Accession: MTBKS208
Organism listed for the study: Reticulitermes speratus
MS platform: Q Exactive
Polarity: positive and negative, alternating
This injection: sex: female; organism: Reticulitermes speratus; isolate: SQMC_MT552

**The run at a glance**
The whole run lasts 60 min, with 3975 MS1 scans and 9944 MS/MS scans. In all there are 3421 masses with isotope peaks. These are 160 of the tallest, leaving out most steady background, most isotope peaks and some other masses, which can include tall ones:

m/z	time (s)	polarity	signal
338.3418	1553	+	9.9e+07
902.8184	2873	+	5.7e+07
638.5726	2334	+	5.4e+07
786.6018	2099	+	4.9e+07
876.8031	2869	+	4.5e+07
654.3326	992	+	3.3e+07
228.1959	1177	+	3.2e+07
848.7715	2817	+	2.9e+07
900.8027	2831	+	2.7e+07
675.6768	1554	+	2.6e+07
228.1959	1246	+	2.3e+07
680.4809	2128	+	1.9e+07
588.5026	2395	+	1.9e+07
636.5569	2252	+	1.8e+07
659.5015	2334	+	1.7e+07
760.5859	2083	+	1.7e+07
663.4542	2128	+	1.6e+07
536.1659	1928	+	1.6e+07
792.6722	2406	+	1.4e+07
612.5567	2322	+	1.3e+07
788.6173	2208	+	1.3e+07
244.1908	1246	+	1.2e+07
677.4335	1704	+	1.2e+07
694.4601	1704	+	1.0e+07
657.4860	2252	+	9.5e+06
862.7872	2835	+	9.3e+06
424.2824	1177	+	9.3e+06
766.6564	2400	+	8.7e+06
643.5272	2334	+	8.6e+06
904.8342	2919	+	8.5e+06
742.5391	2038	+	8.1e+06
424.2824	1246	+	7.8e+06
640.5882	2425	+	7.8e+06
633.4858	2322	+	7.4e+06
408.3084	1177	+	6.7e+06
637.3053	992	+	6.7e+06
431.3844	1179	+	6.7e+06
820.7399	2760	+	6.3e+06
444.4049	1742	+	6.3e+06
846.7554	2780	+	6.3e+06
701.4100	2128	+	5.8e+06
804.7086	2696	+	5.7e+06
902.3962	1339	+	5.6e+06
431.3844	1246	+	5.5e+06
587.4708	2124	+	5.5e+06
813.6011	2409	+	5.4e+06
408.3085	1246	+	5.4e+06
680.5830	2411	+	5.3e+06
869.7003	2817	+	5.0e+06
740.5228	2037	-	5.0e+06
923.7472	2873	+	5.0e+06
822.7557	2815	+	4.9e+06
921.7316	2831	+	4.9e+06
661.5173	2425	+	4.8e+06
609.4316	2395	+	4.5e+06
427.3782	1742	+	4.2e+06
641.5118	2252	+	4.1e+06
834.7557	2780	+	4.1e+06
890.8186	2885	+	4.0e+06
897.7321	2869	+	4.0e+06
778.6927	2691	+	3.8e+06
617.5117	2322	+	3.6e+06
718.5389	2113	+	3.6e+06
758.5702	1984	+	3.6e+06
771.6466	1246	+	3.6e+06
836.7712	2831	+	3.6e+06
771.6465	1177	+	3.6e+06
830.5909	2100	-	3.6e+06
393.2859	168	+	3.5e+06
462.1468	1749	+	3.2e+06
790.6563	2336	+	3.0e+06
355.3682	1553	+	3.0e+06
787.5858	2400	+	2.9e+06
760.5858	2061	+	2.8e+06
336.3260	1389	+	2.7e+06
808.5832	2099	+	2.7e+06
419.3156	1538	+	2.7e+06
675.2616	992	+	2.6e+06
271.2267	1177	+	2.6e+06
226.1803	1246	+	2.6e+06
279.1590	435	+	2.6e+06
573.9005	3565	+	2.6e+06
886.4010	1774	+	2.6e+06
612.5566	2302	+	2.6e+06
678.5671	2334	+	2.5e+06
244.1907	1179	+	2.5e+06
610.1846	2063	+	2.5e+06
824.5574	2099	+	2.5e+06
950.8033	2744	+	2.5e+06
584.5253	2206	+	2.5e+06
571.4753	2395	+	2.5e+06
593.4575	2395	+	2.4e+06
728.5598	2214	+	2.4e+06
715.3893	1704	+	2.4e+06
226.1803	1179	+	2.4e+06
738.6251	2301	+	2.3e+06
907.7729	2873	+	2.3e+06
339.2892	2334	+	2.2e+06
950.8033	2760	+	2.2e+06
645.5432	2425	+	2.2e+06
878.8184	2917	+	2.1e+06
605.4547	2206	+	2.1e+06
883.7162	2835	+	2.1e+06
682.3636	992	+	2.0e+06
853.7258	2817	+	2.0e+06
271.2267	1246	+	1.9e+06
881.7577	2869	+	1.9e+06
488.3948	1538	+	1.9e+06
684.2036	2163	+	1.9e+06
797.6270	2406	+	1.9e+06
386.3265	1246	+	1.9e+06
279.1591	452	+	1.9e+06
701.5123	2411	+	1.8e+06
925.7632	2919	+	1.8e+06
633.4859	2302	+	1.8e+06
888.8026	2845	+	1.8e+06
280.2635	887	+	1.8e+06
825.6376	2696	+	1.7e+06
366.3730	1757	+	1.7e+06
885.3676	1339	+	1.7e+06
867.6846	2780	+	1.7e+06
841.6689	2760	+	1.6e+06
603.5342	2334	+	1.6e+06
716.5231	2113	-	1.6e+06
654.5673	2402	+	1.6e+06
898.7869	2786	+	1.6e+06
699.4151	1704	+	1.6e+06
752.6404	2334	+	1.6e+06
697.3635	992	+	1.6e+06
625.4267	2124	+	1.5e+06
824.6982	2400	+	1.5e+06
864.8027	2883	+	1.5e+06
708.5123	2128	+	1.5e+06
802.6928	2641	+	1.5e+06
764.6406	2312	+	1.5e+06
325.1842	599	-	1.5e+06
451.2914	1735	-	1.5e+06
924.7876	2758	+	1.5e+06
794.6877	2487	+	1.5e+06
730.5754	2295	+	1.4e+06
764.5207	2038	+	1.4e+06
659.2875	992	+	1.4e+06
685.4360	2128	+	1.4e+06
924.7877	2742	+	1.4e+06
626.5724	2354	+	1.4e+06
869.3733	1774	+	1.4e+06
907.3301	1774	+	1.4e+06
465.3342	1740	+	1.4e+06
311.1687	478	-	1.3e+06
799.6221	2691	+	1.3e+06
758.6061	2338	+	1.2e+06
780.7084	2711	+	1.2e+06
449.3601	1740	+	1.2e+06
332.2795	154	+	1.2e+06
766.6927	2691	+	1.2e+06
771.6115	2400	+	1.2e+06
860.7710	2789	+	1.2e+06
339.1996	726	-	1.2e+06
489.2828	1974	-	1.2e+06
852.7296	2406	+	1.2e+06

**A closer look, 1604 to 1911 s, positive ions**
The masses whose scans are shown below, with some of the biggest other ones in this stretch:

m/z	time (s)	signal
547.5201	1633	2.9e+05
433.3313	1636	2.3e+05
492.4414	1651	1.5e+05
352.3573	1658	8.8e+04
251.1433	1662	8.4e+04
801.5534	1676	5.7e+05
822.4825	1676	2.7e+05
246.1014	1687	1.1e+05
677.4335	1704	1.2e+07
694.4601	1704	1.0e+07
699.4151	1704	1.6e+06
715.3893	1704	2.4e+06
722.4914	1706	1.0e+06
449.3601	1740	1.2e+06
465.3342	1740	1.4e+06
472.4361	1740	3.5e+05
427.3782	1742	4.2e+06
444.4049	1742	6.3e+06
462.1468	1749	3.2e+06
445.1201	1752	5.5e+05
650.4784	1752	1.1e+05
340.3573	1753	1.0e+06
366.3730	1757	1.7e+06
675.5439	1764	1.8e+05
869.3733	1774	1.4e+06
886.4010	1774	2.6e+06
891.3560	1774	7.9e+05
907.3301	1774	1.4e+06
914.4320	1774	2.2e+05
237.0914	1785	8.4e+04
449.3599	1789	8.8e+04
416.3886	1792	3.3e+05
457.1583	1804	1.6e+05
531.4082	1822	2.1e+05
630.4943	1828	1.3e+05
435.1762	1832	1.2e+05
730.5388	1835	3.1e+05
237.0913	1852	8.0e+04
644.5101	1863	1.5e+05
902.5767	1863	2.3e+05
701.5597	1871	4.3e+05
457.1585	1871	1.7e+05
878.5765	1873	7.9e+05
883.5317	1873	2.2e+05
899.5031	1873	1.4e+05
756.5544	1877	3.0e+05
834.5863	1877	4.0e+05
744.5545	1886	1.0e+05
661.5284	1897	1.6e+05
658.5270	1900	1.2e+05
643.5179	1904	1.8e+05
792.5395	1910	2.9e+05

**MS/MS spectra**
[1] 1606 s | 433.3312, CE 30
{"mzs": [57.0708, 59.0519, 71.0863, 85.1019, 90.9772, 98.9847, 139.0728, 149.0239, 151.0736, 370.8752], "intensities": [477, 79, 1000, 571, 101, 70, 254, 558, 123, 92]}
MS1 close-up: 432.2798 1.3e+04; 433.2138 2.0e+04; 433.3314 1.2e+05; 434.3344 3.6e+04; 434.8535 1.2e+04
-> C27H45O4+; most likely C27H44O4 as [M+H]+. No structure assigned.
Peak assignments: 149.0239 C8H5O3+ | 85.1019 C6H13+ | 71.0863 C5H11+ | 57.0708 C4H9+
Ranked candidates for C27H44O4 [M+H]+: CC(C)CCCCCCCOC(=O)c1ccccc1C(=O)OCCCCCCC(C)C (14%) | 2-O-decyl 1-O-nonyl benzene-1,2-dicarboxylate, CCCCCCCCCCOC(=O)c1ccccc1C(=O)OCCCCCCCCC (9%) | not listed (77%)

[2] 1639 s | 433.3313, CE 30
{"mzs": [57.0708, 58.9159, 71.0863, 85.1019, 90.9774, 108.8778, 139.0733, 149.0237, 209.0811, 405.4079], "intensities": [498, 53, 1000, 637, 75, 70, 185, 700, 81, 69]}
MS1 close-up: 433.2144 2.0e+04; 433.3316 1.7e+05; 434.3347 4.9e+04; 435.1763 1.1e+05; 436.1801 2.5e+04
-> C27H45O4+; most likely C27H44O4 as [M+H]+. No structure assigned. Likely class: Benzene and substituted derivatives.
Peak assignments: 209.0811 C11H13O4+ | 149.0237 C8H5O3+ | 85.1019 C6H13+ | 71.0863 C5H11+ | 57.0708 C4H9+
Ranked candidates for C27H44O4 [M+H]+: CC(C)CCCCCCCOC(=O)c1ccccc1C(=O)OCCCCCCC(C)C (14%) | 2-O-decyl 1-O-nonyl benzene-1,2-dicarboxylate, CCCCCCCCCCOC(=O)c1ccccc1C(=O)OCCCCCCCCC (9%) | not listed (77%)

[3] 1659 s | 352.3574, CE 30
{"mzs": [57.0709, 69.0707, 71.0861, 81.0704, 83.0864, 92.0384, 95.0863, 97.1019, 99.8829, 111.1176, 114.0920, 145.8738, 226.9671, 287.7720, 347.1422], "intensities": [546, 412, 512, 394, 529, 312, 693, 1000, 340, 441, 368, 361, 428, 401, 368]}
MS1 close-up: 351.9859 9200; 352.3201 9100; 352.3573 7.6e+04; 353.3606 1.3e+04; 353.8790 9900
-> Tentative composition C23H46NO+.
Peak assignments: 114.0920 C6H12NO+ | 111.1176 C8H15+ | 97.1019 C7H13+ | 95.0863 C7H11+ | 83.0864 C6H11+ | 81.0704 C6H9+ | 71.0861 C5H11+ | 69.0707 C5H9+ | 57.0709 C4H9+

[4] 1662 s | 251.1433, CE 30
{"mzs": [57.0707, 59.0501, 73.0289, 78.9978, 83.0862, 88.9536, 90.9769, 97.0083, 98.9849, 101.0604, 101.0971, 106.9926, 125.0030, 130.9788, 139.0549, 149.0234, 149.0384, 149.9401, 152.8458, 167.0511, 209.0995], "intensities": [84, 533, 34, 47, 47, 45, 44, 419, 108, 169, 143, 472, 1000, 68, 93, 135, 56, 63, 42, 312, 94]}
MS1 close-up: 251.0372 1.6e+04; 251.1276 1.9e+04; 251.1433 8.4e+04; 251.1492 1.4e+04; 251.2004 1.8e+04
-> Unassigned. The spectrum may be mixed.

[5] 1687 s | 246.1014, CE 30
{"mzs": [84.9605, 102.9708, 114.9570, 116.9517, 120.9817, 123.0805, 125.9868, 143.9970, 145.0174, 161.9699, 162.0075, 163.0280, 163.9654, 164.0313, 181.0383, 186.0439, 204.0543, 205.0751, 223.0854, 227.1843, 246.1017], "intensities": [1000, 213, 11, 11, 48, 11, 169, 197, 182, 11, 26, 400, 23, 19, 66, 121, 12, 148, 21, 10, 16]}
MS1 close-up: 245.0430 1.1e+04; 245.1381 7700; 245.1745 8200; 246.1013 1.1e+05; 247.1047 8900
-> Probably not a sample metabolite as such: calcium adduct ion, CaC9H20NO4+.

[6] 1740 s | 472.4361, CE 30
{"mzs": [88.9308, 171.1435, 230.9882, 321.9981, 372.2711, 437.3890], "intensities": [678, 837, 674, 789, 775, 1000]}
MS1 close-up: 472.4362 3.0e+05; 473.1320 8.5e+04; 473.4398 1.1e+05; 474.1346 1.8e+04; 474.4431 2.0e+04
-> Tentative composition C28H58NO4+. Some main peaks are unassigned, so the spectrum may be mixed.

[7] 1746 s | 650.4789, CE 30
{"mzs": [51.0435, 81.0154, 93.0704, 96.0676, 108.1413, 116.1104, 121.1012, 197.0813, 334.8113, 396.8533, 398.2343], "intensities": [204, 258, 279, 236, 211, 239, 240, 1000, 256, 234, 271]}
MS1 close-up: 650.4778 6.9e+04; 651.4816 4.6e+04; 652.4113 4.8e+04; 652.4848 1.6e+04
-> Candidate ion formulas, none certain: C41H64NO5+ 0.10.

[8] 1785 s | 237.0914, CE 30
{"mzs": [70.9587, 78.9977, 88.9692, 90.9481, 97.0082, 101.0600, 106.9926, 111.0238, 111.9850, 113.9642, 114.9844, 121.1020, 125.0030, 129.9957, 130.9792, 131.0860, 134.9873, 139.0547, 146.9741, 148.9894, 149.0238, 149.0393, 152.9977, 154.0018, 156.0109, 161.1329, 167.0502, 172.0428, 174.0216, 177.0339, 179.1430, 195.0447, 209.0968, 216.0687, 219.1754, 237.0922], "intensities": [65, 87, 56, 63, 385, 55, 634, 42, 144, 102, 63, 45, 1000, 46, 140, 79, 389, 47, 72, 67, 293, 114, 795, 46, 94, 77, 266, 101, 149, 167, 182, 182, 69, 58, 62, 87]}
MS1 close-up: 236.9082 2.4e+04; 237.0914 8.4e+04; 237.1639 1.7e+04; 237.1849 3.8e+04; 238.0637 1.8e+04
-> Not annotated. The spectrum may be mixed.

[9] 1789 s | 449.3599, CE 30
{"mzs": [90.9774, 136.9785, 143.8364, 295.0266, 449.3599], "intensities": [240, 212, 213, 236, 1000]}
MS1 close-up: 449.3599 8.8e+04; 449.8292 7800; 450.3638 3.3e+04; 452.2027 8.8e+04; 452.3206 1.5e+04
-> Composition C26H50NaO4+; not identified further. This ion alone may not settle the call.

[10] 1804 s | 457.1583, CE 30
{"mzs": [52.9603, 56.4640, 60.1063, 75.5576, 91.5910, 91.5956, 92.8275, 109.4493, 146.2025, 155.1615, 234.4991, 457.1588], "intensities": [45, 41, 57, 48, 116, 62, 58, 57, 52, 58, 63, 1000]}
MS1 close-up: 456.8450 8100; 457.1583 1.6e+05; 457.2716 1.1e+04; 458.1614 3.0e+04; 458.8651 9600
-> Composition C21H26N2NaO8+; not identified further. This ion alone may not settle the call.

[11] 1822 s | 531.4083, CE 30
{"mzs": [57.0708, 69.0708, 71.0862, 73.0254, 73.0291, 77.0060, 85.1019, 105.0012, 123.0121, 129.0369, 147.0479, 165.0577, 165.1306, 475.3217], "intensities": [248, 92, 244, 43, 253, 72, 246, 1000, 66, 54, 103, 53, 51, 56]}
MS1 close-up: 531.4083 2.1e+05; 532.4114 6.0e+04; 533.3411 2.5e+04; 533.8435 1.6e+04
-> Likely CCCCCCCCCCCCOC(=O)CCSCCC(=O)OCCCCCCC(O)CCCCC or a close isomer (C30H58O5S, [M+H]+).
Peak assignments: 165.0577 C6H13O3S+ | 147.0479 C6H11O2S+ | 129.0369 C6H9OS+ | 123.0121 C3H7O3S+ | 105.0012 C3H5O2S+ | 85.1019 C6H13+ | 77.0060 C2H5OS+ | 73.0291 C3H5O2+ | 71.0862 C5H11+ | 69.0708 C5H9+ | 57.0708 C4H9+

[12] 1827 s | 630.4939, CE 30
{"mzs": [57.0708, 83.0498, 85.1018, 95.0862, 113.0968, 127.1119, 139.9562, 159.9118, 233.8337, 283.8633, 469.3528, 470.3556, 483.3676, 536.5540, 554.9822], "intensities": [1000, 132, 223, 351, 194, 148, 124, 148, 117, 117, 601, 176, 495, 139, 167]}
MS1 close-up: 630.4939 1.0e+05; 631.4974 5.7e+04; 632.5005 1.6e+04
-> [M+NH4]+ of C35H64O8; best candidate, uncertain: [2,2-bis(heptanoyloxymethyl)-3-octanoyloxypropyl] octanoate, CCCCCCCC(=O)OCC(COC(=O)CCCCCC)(COC(=O)CCCCCC)COC(=O)CCCCCCC.
Peak assignments: 469.3528 C27H49O6+ | 127.1119 C8H15O+ | 113.0968 C7H13O+ | 95.0862 C7H11+ | 85.1018 C6H13+ | 83.0498 C5H7O+ | 57.0708 C4H9+
Ranked candidates for C35H64O8 [M+NH4]+: [2,2-bis(heptanoyloxymethyl)-3-octanoyloxypropyl] octanoate, CCCCCCCC(=O)OCC(COC(=O)CCCCCC)(COC(=O)CCCCCC)COC(=O)CCCCCCC (55%) | not listed (45%)

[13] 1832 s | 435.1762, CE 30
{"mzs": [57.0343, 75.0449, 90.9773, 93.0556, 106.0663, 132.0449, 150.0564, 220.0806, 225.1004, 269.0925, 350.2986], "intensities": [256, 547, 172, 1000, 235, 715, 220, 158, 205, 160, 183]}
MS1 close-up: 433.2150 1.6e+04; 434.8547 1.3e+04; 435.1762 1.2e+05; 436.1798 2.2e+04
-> Tentative composition C21H27N2O8+.
Peak assignments: 269.0925 C15H13N2O3+ | 225.1004 C11H15NO4+• | 132.0449 C8H6NO+ | 106.0663 C7H8N+ | 93.0556 C3H9O3+ | 75.0449 C3H7O2+ | 57.0343 C3H5O+
Ranked candidates for C21H26N2O8 [M+H]+: O=C(Nc1ccc(Cc2ccc(NC(=O)OCC(O)CO)cc2)cc1)OCC(O)CO (in silico) (18%) | not listed (82%)

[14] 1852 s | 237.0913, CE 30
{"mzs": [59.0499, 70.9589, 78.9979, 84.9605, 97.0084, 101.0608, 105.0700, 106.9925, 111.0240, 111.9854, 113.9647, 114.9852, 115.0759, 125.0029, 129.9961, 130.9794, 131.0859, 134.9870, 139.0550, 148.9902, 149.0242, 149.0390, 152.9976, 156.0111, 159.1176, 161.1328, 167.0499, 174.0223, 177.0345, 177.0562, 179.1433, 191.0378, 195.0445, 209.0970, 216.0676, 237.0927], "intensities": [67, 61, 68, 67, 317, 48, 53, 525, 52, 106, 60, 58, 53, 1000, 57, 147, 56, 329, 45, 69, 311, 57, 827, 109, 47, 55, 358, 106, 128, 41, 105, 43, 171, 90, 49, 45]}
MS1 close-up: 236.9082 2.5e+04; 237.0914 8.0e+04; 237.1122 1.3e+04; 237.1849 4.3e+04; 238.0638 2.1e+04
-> Not annotated. The spectrum may be mixed.

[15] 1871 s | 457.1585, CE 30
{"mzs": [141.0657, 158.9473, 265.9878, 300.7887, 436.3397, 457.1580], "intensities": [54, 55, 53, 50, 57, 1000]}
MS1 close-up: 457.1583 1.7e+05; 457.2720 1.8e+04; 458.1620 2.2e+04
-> Tentative composition C21H26N2NaO8+. This ion alone may not settle the call.

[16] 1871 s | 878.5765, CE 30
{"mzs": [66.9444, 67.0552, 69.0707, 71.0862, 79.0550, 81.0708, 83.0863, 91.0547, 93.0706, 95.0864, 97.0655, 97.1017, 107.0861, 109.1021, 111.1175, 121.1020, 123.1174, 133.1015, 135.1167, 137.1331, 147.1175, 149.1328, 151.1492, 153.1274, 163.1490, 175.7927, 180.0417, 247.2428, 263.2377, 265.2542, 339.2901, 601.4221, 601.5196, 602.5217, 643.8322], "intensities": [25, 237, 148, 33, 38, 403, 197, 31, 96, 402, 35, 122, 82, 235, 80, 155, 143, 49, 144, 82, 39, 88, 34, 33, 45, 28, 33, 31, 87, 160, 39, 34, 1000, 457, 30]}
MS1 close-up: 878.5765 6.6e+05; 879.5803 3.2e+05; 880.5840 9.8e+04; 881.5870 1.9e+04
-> Level 3: PI 36:3 | C45H81O13P | [M+NH4]+.
Peak assignments: 601.5196 C39H69O4+ | 265.2542 C18H33O+ | 263.2377 C18H31O+ | 163.1490 C12H19+ | 149.1328 C11H17+ | 137.1331 C10H17+ | 135.1167 C10H15+ | 133.1015 C10H13+ | 123.1174 C9H15+ | 121.1020 C9H13+ | 111.1175 C8H15+ | 109.1021 C8H13+ | 107.0861 C8H11+ | 97.1017 C7H13+ | 95.0864 C7H11+ | 93.0706 C7H9+ | 83.0863 C6H11+ | 81.0708 C6H9+ | 69.0707 C5H9+ | 67.0552 C5H7+

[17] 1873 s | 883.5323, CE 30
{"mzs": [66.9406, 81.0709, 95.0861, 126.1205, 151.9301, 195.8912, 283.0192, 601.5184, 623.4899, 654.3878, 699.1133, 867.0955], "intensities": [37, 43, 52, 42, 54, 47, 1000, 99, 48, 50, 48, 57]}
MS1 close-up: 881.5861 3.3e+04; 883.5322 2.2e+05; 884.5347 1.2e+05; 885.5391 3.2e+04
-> Comes out with scan 16, and the two masses fit one molecule, C45H81O13P, as [M+NH4]+ there and [M+Na]+ here. Probably PI 36:3, C45H81O13P, as [M+Na]+.
Peak assignments: 623.4899 C37H67O7+ | 601.5184 C37H70NaO4+ | 283.0192 C6H13NaO9P+ | 95.0861 C7H11+ | 81.0709 C6H9+

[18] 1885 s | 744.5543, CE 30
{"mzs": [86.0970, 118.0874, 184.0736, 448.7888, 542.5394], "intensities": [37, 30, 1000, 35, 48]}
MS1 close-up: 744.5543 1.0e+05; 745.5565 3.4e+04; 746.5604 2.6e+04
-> Tentative composition C41H79NO8P+.
Peak assignments: 184.0736 C5H15NO4P+

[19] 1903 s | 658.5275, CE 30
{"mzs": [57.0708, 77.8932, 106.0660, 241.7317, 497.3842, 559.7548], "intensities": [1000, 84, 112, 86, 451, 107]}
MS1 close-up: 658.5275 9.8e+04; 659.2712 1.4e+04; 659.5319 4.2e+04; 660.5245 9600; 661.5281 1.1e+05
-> Tentatively CCCCC(CC)C(=O)OCC(COC(=O)C(CC)CCCC)(COC(=O)C(CC)CCCC)COC(=O)C(CC)CCCC or a related isomer (C37H68O8, [M+NH4]+). This scan alone may not settle the call.
Peak assignments: 497.3842 C29H53O6+ | 57.0708 C4H9+
Ranked candidates for C37H68O8 [M+NH4]+: CCCCC(CC)C(=O)OCC(COC(=O)C(CC)CCCC)(COC(=O)C(CC)CCCC)COC(=O)C(CC)CCCC (35%) | CCCC(CCC)C(=O)OCC(COC(=O)C(CCC)CCC)(COC(=O)C(CCC)CCC)COC(=O)C(CCC)CCC (11%) | CC(C)C(C(=O)OCC(COC(=O)C(C(C)C)C(C)C)(COC(=O)C(C(C)C)C(C)C)COC(=O)C(C(C)C)C(C)C)C(C)C (4%) | [3-octanoyloxy-2,2-bis(octanoyloxymethyl)propyl] octanoate, CCCCCCCC(=O)OCC(COC(=O)CCCCCCC)(COC(=O)CCCCCCC)COC(=O)CCCCCCC (4%) | not listed (46%)

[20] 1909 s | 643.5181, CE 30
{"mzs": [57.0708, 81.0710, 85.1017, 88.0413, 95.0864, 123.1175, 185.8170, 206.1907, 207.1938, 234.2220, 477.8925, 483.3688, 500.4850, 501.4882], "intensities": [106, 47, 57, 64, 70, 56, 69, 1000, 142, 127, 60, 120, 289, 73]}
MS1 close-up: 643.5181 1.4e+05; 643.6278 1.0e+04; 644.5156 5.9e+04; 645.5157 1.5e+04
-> Not annotated.

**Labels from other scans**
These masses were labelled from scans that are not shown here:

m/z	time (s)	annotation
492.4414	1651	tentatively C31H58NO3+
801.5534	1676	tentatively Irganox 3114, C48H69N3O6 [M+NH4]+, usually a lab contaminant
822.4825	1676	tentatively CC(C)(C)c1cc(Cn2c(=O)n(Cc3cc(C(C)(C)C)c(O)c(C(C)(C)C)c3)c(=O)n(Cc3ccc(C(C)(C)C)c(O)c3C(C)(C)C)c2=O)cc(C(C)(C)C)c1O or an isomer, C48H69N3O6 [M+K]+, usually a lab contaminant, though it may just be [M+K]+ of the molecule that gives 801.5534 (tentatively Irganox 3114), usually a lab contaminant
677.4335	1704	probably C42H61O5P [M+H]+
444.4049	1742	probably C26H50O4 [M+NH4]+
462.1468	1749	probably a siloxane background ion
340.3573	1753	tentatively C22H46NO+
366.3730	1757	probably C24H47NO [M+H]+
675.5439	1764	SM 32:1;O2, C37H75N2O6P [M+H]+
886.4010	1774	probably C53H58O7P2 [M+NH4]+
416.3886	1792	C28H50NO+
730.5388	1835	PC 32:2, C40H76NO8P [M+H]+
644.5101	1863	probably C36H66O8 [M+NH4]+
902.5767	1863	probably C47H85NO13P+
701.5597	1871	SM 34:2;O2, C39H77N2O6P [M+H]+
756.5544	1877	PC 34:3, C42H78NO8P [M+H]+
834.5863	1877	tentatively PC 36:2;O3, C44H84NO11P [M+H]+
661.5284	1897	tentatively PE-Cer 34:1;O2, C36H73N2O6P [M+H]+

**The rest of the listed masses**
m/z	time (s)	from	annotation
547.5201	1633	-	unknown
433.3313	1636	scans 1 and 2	probably C27H44O4 [M+H]+
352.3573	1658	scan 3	tentatively C23H46NO+
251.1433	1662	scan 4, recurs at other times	unknown (perhaps background, or a peak's tail)
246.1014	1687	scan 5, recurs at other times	probably a calcium adduct ion (perhaps background, or a peak's tail)
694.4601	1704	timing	probably [M+NH4]+ of the molecule that gives 677.4335 (C42H61O5P)
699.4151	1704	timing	probably [M+Na]+ of the molecule that gives 677.4335 (C42H61O5P)
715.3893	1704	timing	probably [M+K]+ of the molecule that gives 677.4335 (C42H61O5P)
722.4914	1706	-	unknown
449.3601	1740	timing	probably [M+Na]+ of the molecule that gives 444.4049 (C26H50O4)
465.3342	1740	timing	probably [M+K]+ of the molecule that gives 444.4049 (C26H50O4)
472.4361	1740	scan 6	tentatively C28H58NO4+ (the spectrum may be mixed)
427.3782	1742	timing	probably [M+H]+ of the molecule that gives 444.4049 (C26H50O4)
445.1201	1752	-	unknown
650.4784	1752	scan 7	unknown
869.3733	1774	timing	probably [M+H]+ of the molecule that gives 886.4010 (C53H58O7P2)
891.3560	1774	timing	probably [M+Na]+ of the molecule that gives 886.4010 (C53H58O7P2)
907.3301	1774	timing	probably [M+K]+ of the molecule that gives 886.4010 (C53H58O7P2)
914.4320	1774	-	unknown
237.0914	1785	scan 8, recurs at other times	unknown (perhaps background, or a peak's tail)
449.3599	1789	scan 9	probably C26H50NaO4+
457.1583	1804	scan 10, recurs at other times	probably C21H26N2NaO8+ (perhaps background, or a peak's tail)
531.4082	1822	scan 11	likely CCCCCCCCCCCCOC(=O)CCSCCC(=O)OCCCCCCC(O)CCCCC or an isomer, C30H58O5S [M+H]+, usually a lab contaminant
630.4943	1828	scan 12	tentatively [2,2-bis(heptanoyloxymethyl)-3-octanoyloxypropyl] octanoate, C35H64O8 [M+NH4]+
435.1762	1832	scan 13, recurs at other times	tentatively C21H27N2O8+ (perhaps background, or a peak's tail)
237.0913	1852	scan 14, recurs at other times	unknown (perhaps background, or a peak's tail)
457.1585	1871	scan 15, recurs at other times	tentatively C21H26N2NaO8+ (perhaps background, or a peak's tail)
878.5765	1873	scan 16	PI 36:3, C45H81O13P [M+NH4]+
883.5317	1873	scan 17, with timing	probably [M+Na]+ of the molecule that gives 878.5765 (PI 36:3)
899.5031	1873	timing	probably [M+K]+ of the molecule that gives 878.5765 (PI 36:3)
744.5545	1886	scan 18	tentatively C41H79NO8P+
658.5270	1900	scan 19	tentatively CCCCC(CC)C(=O)OCC(COC(=O)C(CC)CCCC)(COC(=O)C(CC)CCCC)COC(=O)C(CC)CCCC or an isomer, C37H68O8 [M+NH4]+, usually a lab contaminant
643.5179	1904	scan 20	unknown
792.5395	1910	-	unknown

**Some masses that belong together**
- At 1704 s, 4 masses probably come from one molecule, C42H61O5P: 677.4335 [M+H]+, 699.4151 [M+Na]+, 694.4601 [M+NH4]+ and 715.3893 [M+K]+.
- At 1742 s, 4 masses probably come from one molecule, C26H50O4: 444.4049 [M+NH4]+, 427.3782 [M+H]+, 449.3601 [M+Na]+ and 465.3342 [M+K]+.
- At 1774 s, 4 masses probably come from one molecule, C53H58O7P2: 886.4010 [M+NH4]+, 869.3733 [M+H]+, 891.3560 [M+Na]+ and 907.3301 [M+K]+.
- At 1873 s, 3 masses probably come from one molecule, PI 36:3 (C45H81O13P): 878.5765 [M+NH4]+, 883.5317 [M+Na]+ and 899.5031 [M+K]+.